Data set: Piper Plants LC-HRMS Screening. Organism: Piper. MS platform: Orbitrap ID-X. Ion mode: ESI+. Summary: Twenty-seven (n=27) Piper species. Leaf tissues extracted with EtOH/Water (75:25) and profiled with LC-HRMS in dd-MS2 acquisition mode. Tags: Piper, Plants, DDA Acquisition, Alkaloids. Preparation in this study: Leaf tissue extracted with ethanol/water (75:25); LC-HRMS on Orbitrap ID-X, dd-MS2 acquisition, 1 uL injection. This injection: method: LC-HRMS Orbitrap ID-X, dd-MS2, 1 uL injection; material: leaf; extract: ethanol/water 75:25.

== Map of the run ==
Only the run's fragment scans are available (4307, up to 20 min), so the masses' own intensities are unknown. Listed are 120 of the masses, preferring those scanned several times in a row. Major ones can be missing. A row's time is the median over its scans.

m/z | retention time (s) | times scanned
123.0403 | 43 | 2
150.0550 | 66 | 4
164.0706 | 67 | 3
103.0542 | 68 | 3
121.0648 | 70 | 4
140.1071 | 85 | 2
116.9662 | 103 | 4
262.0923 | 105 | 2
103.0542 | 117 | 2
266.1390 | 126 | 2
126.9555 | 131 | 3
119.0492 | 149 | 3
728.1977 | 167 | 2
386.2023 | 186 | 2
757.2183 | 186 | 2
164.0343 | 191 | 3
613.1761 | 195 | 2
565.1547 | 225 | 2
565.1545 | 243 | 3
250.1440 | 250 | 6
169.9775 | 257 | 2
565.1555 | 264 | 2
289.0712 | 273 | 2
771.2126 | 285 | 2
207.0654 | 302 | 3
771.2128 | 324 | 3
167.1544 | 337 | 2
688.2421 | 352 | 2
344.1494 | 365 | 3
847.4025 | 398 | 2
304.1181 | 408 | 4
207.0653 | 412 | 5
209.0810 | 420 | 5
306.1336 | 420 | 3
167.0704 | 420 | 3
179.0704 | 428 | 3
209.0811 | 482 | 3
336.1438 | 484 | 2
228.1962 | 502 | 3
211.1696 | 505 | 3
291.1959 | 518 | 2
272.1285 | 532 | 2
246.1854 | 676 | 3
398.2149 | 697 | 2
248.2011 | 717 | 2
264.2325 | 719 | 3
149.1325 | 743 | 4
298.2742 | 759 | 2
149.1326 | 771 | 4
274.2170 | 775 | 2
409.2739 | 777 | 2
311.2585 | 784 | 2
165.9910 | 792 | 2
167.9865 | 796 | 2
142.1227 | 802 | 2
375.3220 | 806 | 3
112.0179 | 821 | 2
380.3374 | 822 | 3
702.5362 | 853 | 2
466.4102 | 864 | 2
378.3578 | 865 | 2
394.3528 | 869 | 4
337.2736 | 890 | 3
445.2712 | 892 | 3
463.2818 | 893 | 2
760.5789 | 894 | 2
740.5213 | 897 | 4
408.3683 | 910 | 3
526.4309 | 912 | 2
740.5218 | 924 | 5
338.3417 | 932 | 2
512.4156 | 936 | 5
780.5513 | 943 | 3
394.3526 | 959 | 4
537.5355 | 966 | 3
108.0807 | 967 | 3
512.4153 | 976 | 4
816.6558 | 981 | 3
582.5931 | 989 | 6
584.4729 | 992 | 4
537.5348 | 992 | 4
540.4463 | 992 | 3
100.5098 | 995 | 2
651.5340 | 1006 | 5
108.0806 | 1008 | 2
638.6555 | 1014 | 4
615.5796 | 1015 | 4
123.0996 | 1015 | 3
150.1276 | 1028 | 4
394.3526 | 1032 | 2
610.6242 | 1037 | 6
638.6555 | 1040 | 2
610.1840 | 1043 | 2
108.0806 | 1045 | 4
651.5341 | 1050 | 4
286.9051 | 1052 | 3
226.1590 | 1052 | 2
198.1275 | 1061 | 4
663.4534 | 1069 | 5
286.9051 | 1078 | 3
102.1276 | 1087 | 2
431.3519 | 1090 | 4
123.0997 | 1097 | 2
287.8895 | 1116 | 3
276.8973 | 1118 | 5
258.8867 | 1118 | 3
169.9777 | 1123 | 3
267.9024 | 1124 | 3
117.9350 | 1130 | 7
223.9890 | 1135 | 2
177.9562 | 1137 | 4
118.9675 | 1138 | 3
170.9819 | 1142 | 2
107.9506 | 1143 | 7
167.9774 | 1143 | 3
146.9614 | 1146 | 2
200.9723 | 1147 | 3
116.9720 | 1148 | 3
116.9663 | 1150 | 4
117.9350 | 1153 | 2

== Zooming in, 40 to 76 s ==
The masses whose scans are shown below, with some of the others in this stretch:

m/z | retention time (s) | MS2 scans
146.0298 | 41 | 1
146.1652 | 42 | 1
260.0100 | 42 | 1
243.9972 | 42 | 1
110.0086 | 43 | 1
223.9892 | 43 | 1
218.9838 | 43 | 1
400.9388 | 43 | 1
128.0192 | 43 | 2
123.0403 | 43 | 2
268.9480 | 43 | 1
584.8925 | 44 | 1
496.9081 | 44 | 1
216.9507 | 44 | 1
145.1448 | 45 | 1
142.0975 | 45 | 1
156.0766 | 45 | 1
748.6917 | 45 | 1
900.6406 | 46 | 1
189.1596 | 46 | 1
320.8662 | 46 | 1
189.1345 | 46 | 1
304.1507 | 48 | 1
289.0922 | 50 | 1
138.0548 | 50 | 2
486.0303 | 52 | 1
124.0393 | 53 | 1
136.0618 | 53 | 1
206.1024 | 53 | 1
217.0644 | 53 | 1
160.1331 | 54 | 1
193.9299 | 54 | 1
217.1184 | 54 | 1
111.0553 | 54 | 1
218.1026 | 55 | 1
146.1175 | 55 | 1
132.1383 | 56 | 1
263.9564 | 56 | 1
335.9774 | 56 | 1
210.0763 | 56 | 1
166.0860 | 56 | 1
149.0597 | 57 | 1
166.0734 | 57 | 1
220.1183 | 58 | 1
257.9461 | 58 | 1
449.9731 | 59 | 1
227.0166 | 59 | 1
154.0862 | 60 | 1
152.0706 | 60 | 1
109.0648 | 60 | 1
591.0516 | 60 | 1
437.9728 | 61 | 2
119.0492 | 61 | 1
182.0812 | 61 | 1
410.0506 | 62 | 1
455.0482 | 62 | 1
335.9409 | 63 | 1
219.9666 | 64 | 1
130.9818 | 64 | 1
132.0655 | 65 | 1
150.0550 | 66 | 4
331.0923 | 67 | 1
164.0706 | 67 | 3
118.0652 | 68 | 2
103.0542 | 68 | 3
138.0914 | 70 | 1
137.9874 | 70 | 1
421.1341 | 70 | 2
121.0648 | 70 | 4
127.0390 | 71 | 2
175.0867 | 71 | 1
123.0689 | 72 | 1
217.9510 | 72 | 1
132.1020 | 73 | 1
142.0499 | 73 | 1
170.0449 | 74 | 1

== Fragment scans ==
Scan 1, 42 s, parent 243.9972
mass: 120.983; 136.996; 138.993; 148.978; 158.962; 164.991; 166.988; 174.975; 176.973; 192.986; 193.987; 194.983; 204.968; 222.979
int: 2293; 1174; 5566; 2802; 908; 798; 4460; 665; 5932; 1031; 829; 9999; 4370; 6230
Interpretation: Likely inorganic or metal-containing ion. Confidence 0.65.

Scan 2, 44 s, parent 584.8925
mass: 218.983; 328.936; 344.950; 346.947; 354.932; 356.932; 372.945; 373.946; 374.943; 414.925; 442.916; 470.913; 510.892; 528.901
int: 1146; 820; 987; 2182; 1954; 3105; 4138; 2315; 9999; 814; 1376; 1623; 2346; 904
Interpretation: Likely inorganic or metal-containing ion. Confidence 0.80.

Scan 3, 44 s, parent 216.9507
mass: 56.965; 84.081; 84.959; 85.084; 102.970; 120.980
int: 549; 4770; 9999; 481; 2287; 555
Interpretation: Likely inorganic or metal-containing ion. This scan alone may not settle the call. Confidence 0.78.

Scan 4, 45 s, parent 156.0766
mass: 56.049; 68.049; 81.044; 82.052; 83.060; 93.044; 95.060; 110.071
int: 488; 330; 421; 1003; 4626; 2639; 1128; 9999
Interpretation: Putatively histidine (C6H9N3O2, [M+H]+): NC(Cc1cnc[nH]1)C(=O)O.
Assigned peaks:
- 110.071: C5H8N3+ histidine immonium
- 95.060: C5H7N2+
- 93.044: C5H5N2+
- 83.060: C4H7N2+ from *Cc1cnc[nH]1
- 81.044: C4H5N2+ from *Cc1cnc[nH]1
- 68.049: C4H6N+
- 56.049: C3H6N+

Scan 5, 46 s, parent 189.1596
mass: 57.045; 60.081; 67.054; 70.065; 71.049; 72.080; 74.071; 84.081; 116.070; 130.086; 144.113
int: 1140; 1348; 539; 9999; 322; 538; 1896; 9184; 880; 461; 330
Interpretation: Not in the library, but it fragments like N6,N6-Dimethyllysine (CN(C)CCCCC(N)C(=O)O) offset by +14.0157 = +CH2. (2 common, 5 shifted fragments) Ion C9H21N2O2+, neutral C9H20N2O2. Treat the relationship as a lead only.
Assigned peaks:
- 84.081: C5H10N+
- 72.080: C4H10N+
- 71.049: C4H7O+
- 70.065: C4H8N+
- 67.054: C5H7+
- 60.081: C3H10N+

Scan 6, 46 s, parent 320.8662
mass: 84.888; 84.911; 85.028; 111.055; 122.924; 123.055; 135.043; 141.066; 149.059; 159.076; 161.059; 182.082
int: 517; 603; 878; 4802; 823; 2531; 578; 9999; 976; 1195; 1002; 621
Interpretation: Low-mass fragments fit 111.055 C5H7N2O+, 85.028 C4H5O2+.

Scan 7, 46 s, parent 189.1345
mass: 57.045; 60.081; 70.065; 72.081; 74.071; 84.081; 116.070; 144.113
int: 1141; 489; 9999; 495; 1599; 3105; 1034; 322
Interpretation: Ion C7H17N4O2+, likely [M+H]+ of C7H16N4O2; structure open. Confidence 0.99. Likely class: Carboxylic acids and derivatives.
Structure candidates for C7H16N4O2 [M+H]+, most likely first:
- N(5)-methyl-arginine, CN(CCCC(N)C(=O)O)C(=N)N: 11%
- none of these: 89%
Assigned peaks:
- 116.070: C5H10NO2+
- 84.081: C5H10N+
- 72.081: C4H10N+
- 70.065: C4H8N+
- 60.081: C3H10N+
- 57.045: C2H5N2+

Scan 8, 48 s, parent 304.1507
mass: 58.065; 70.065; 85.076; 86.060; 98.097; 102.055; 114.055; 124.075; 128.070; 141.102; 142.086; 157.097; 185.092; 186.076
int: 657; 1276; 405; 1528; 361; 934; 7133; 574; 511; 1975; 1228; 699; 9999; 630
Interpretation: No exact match. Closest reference: Deoxymugineic acid (DMA), O=C(O)C(O)CCNC(CCN1CCC1C(=O)O)C(=O)O ([M+H]+ 305.1343), shifted by -0.9840 (+HN -O). (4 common, 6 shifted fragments) That gives C12H21N3O6 ([M+H]+). The formula is firmer than the structure.
Assigned peaks:
- 186.076: C8H12NO4+
- 185.092: C8H13N2O3+
- 157.097: C7H13N2O2+
- 142.086: C7H12NO2+
- 141.102: C7H13N2O+
- 128.070: C6H10NO2+
- 114.055: C5H8NO2+
- 102.055: C4H8NO2+
- 86.060: C4H8NO+
- 85.076: C4H9N2+
- 70.065: C4H8N+

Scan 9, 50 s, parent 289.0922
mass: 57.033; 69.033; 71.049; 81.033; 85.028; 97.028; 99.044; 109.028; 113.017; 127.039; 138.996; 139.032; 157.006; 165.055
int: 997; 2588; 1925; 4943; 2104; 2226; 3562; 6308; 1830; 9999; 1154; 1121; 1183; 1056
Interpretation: The ion is C12H17O8+. Confidence 1.00.
Assigned peaks:
- 165.055: C9H9O3+
- 127.039: C6H7O3+
- 109.028: C6H5O2+
- 99.044: C5H7O2+
- 97.028: C5H5O2+
- 85.028: C4H5O2+
- 81.033: C5H5O+
- 71.049: C4H7O+
- 69.033: C4H5O+
- 57.033: C3H5O+

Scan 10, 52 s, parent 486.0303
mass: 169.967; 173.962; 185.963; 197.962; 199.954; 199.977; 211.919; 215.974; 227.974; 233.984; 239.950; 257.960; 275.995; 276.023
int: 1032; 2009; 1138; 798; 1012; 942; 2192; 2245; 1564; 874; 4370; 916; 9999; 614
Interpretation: Likely inorganic or metal-containing ion. Confidence 0.80.

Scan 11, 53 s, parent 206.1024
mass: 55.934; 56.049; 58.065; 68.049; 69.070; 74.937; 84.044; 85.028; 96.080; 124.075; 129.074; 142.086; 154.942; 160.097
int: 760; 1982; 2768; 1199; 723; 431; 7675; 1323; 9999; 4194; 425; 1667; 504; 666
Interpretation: Ion C8H16NO5+, likely [M+H]+ of C8H15NO5; structure open. Confidence 1.00. Likely class: Carboxylic acids and derivatives.
Structure candidates for C8H15NO5 [M+H]+, most likely first:
- 2-(2-hydroxypropylamino)pentanedioic acid, CC(O)CNC(CCC(=O)O)C(=O)O: 19%
- none of these: 81%
Assigned peaks:
- 160.097: C7H14NO3+
- 142.086: C7H12NO2+
- 124.075: C7H10NO+
- 96.080: C6H10N+
- 85.028: C4H5O2+
- 84.044: C4H6NO+
- 69.070: C5H9+
- 68.049: C4H6N+
- 58.065: C3H8N+
- 56.049: C3H6N+

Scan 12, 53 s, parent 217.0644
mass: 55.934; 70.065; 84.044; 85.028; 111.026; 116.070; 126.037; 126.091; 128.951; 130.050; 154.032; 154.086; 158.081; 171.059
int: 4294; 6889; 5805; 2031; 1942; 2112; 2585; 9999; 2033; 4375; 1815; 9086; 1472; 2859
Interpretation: Ion C8H13N2O3S+, likely [M+H]+ of C8H12N2O3S; structure open. Confidence 0.76.
Assigned peaks:
- 171.059: C7H11N2OS+
- 158.081: C7H12NO3+
- 154.086: C8H12NO2+
- 154.032: C7H8NOS+
- 130.050: C5H8NO3+
- 126.091: C7H12NO+
- 126.037: C6H8NS+
- 116.070: C5H10NO2+
- 111.026: C6H7S+
- 85.028: C4H5O2+
- 84.044: C4H6NO+
- 70.065: C4H8N+

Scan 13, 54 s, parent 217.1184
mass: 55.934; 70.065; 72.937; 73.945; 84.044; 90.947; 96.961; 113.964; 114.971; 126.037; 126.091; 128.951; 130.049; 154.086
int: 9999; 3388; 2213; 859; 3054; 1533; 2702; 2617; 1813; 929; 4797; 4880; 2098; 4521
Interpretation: Ion formula probably C9H17N2O4+. Some main peaks are unassigned, so the spectrum may be mixed.

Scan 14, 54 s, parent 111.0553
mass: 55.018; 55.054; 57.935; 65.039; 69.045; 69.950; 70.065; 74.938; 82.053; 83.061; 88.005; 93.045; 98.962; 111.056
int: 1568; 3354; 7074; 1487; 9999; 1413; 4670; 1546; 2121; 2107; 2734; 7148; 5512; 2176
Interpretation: Ion C5H7N2O+, likely [M+H]+ of C5H6N2O; structure open.

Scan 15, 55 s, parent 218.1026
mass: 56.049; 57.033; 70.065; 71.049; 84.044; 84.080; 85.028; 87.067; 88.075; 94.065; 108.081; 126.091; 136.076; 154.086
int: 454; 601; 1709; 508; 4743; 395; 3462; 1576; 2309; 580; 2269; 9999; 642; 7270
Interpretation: Ion C9H16NO5+, likely [M+H]+ of C9H15NO5; structure open. Confidence 0.93. Likely class: Carboxylic acids and derivatives.
Structure candidates for C9H15NO5 [M+H]+, most likely first:
- CC(=O)C(C)NC(CCC(=O)O)C(=O)O (in silico): 18%
- none of these: 82%
Assigned peaks:
- 154.086: C8H12NO2+
- 136.076: C8H10NO+
- 126.091: C7H12NO+
- 108.081: C7H10N+
- 94.065: C6H8N+
- 88.075: C4H10NO+
- 85.028: C4H5O2+
- 84.044: C4H6NO+
- 71.049: C4H7O+
- 70.065: C4H8N+
- 57.033: C3H5O+
- 56.049: C3H6N+

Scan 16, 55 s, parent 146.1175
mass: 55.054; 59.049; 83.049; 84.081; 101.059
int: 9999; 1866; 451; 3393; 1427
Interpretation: The ion is C7H16NO2+. Confidence 1.00.
Assigned peaks:
- 101.059: C5H9O2+
- 84.081: C5H10N+
- 83.049: C5H7O+
- 59.049: C3H7O+
- 55.054: C4H7+

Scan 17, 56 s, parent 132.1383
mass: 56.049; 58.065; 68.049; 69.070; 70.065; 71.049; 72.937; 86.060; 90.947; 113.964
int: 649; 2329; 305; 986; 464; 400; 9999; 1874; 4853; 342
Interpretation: Ion formula probably C7H18NO+. Some main peaks are unassigned, so the spectrum may be mixed.

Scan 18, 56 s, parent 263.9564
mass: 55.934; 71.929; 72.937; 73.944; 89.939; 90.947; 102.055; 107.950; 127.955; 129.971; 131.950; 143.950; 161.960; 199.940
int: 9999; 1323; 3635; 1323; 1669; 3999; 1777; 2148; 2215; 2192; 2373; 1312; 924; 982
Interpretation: Likely inorganic or metal-containing ion. Confidence 0.65.

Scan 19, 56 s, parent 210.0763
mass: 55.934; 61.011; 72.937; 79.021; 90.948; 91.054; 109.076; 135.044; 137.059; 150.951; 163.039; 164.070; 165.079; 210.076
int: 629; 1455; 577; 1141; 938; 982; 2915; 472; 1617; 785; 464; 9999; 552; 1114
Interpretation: Ion C10H12NO4+, likely [M+H]+ of C10H11NO4; structure open. Confidence 0.99. Likely class: Tetrahydroisoquinolines.
Structure candidates for C10H11NO4 [M+H]+, most likely first:
- O=C(O)C1NCCc2cc(O)c(O)cc21: 18%
- O=C(O)C1Cc2cc(O)c(O)cc2CN1: 11%
- none of these: 71%
Assigned peaks:
- 210.076: C10H12NO4+ (precursor)
- 164.070: C9H10NO2+
- 163.039: C9H7O3+
- 137.059: C8H9O2+
- 135.044: C8H7O2+
- 91.054: C7H7+

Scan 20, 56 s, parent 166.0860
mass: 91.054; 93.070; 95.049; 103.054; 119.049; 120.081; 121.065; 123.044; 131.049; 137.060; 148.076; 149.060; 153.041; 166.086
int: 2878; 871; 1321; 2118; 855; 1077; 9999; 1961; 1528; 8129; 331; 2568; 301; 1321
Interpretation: The ion is C9H12NO2+. Confidence 1.00.
Assigned peaks:
- 166.086: C9H12NO2+ (precursor)
- 149.060: C9H9O2+
- 137.060: C8H9O2+
- 131.049: C9H7O+
- 123.044: C7H7O2+
- 121.065: C8H9O+
- 120.081: C8H10N+
- 119.049: C8H7O+
- 103.054: C8H7+
- 95.049: C6H7O+
- 93.070: C7H9+
- 91.054: C7H7+

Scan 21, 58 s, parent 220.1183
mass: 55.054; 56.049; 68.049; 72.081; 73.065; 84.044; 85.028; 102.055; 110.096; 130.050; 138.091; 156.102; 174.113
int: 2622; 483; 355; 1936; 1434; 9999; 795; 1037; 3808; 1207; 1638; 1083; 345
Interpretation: Ion C9H18NO5+, likely [M+H]+ of C9H17NO5; structure open. Confidence 0.99. Likely class: Carboxylic acids and derivatives.
Assigned peaks:
- 156.102: C8H14NO2+
- 138.091: C8H12NO+
- 130.050: C5H8NO3+
- 110.096: C7H12N+
- 102.055: C4H8NO2+
- 85.028: C4H5O2+
- 84.044: C4H6NO+
- 73.065: C4H9O+
- 72.081: C4H10N+
- 56.049: C3H6N+
- 55.054: C4H7+

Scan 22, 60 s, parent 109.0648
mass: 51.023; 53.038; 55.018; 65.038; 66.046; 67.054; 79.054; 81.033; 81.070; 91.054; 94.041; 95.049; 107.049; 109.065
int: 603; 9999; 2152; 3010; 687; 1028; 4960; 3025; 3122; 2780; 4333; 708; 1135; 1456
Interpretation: Ion C7H9O+, likely [M+H]+ of C7H8O; structure open. Confidence 0.87.
Assigned peaks:
- 109.065: C7H9O+ (precursor)
- 95.049: C6H7O+
- 94.041: C6H6O+•
- 91.054: C7H7+
- 81.070: C6H9+
- 81.033: C5H5O+
- 79.054: C6H7+
- 67.054: C5H7+
- 65.038: C5H5+
- 55.018: C3H3O+
- 53.038: C4H5+
- 51.023: C4H3+

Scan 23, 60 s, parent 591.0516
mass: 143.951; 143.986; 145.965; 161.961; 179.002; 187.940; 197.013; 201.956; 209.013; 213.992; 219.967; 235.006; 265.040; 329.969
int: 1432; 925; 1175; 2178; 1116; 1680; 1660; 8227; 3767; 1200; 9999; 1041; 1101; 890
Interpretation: Likely inorganic or metal-containing ion. Confidence 0.65.

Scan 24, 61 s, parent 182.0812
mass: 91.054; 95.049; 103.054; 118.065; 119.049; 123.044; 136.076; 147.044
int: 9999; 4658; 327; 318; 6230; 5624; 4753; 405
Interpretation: [M+H]+ of Tyrosine (C9H11NO3); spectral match. NC(Cc1ccc(O)cc1)C(=O)O. Belongs to Organic acids and derivatives / Carboxylic acids and derivatives.
Assigned peaks:
- 136.076: C8H10NO+ tyrosine immonium
- 123.044: C7H7O2+
- 119.049: C8H7O+
- 95.049: C6H7O+ from *c1ccc(O)cc1
- 91.054: C7H7+ benzyl/tropylium

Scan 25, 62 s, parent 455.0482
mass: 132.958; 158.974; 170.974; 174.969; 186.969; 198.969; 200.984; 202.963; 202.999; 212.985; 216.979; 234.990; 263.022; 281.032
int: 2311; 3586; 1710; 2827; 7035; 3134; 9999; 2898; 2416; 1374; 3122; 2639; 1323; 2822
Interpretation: Likely inorganic or metal-containing ion. Confidence 0.80.

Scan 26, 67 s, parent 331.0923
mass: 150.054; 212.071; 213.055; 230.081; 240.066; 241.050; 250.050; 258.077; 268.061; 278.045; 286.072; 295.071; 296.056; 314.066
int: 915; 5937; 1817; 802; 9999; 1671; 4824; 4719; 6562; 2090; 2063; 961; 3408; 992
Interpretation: Ion C16H15N2O6+, likely [M+H]+ of C16H14N2O6; structure open. Confidence 0.97.
Assigned peaks:
- 314.066: C16H12NO6+
- 295.071: C16H11N2O4+
- 286.072: C15H12NO5+
- 268.061: C15H10NO4+
- 258.077: C14H12NO4+
- 250.050: C15H8NO3+
- 240.066: C14H10NO3+
- 230.081: C13H12NO3+
- 212.071: C13H10NO2+
- 150.054: C8H8NO2+

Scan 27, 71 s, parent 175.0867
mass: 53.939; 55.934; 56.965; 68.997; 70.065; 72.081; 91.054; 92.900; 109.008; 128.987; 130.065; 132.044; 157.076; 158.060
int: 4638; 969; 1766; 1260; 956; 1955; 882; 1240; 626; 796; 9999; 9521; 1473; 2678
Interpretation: The ion is C10H11N2O+. May be an in-source fragment. Confidence 0.91.
Assigned peaks:
- 158.060: C10H8NO+
- 157.076: C10H9N2+
- 132.044: C8H6NO+
- 130.065: C9H8N+
- 91.054: C7H7+
- 70.065: C4H8N+

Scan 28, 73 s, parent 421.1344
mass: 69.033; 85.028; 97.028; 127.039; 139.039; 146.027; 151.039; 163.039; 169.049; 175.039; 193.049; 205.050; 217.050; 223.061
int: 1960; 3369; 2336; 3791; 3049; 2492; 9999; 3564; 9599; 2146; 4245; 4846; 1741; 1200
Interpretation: The ion is C17H25O12+. Confidence 0.99. Likely class: Organooxygen compounds.
Assigned peaks:
- 223.061: C11H11O5+
- 217.050: C12H9O4+
- 205.050: C11H9O4+
- 193.049: C10H9O4+
- 175.039: C10H7O3+
- 169.049: C8H9O4+
- 163.039: C9H7O3+
- 151.039: C8H7O3+
- 139.039: C7H7O3+
- 127.039: C6H7O3+
- 97.028: C5H5O2+
- 85.028: C4H5O2+
- 69.033: C4H5O+

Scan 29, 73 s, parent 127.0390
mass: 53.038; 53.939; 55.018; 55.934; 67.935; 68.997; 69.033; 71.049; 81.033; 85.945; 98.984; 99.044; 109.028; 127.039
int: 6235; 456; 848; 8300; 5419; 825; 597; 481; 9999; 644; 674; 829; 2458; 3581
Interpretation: The ion is C6H7O3+. Confidence 0.99.
Assigned peaks:
- 127.039: C6H7O3+ (precursor)
- 109.028: C6H5O2+
- 99.044: C5H7O2+
- 81.033: C5H5O+
- 71.049: C4H7O+
- 69.033: C4H5O+
- 68.997: C3HO2+
- 55.018: C3H3O+
- 53.038: C4H5+

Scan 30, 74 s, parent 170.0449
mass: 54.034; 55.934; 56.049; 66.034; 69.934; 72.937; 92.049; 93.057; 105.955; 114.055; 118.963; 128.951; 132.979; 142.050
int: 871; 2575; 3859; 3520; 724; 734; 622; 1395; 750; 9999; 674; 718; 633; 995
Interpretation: The ion is C7H8NO4+. Confidence 0.97.
Assigned peaks:
- 142.050: C6H8NO3+
- 114.055: C5H8NO2+
- 92.049: C6H6N+
- 66.034: C4H4N+
- 56.049: C3H6N+
- 54.034: C3H4N+

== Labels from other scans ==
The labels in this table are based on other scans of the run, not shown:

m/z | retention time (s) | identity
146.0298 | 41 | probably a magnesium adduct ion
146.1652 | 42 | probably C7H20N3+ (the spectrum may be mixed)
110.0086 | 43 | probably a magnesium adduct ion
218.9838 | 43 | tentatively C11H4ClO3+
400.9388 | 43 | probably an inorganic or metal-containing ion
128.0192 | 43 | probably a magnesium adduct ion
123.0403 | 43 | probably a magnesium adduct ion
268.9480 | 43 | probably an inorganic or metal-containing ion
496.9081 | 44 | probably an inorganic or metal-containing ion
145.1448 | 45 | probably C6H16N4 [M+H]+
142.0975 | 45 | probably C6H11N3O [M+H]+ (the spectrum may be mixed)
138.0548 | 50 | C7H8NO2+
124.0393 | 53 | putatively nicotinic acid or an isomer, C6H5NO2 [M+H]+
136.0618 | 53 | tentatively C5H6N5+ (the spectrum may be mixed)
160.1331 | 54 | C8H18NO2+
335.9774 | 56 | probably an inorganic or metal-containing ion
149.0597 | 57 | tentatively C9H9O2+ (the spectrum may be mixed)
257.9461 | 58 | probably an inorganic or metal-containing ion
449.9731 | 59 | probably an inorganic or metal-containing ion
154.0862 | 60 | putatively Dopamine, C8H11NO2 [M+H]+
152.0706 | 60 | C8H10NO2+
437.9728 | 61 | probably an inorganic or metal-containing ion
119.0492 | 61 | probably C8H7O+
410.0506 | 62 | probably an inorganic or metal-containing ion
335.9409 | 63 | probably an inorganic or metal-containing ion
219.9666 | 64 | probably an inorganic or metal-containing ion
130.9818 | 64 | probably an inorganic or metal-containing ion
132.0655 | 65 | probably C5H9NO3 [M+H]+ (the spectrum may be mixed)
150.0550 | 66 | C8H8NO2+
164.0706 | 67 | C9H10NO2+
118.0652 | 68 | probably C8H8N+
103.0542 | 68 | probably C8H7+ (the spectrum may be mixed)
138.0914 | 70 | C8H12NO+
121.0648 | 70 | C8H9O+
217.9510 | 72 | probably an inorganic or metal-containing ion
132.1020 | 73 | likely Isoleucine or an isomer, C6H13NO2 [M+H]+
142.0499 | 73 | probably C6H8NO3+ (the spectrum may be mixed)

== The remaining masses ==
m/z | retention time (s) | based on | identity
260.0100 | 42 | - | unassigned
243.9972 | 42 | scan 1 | probably an inorganic or metal-containing ion
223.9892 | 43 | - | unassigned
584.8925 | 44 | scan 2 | probably an inorganic or metal-containing ion
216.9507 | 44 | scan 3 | probably an inorganic or metal-containing ion
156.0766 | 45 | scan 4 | putatively histidine, C6H9N3O2 [M+H]+
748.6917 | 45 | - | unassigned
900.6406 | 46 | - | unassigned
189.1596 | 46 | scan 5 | C9H21N2O2+
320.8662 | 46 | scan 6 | unassigned
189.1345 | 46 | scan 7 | probably C7H16N4O2 [M+H]+
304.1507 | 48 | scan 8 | probably C12H21N3O6 [M+H]+
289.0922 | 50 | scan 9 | C12H17O8+
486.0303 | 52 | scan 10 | probably an inorganic or metal-containing ion
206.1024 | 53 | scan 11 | probably C8H15NO5 [M+H]+
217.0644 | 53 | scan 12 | probably C8H12N2O3S [M+H]+
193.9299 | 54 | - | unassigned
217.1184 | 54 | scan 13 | tentatively C9H17N2O4+ (the spectrum may be mixed)
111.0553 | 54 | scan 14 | probably C5H6N2O [M+H]+
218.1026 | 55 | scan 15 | probably C9H15NO5 [M+H]+
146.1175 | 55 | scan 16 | C7H16NO2+
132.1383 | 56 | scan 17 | tentatively C7H18NO+ (the spectrum may be mixed)
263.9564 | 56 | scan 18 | probably an inorganic or metal-containing ion
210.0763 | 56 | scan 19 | probably C10H11NO4 [M+H]+
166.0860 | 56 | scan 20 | C9H12NO2+
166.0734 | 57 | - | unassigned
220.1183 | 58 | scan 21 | probably C9H17NO5 [M+H]+
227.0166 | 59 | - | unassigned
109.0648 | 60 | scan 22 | probably C7H8O [M+H]+
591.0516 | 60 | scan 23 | probably an inorganic or metal-containing ion
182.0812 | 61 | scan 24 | putatively Tyrosine, C9H11NO3 [M+H]+
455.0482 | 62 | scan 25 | probably an inorganic or metal-containing ion
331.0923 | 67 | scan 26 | probably C16H14N2O6 [M+H]+
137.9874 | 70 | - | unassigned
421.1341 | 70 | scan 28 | C17H25O12+
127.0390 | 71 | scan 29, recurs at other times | C6H7O3+ (perhaps background, or a peak's tail)
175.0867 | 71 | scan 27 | C10H11N2O+
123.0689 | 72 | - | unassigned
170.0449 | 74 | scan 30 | C7H8NO4+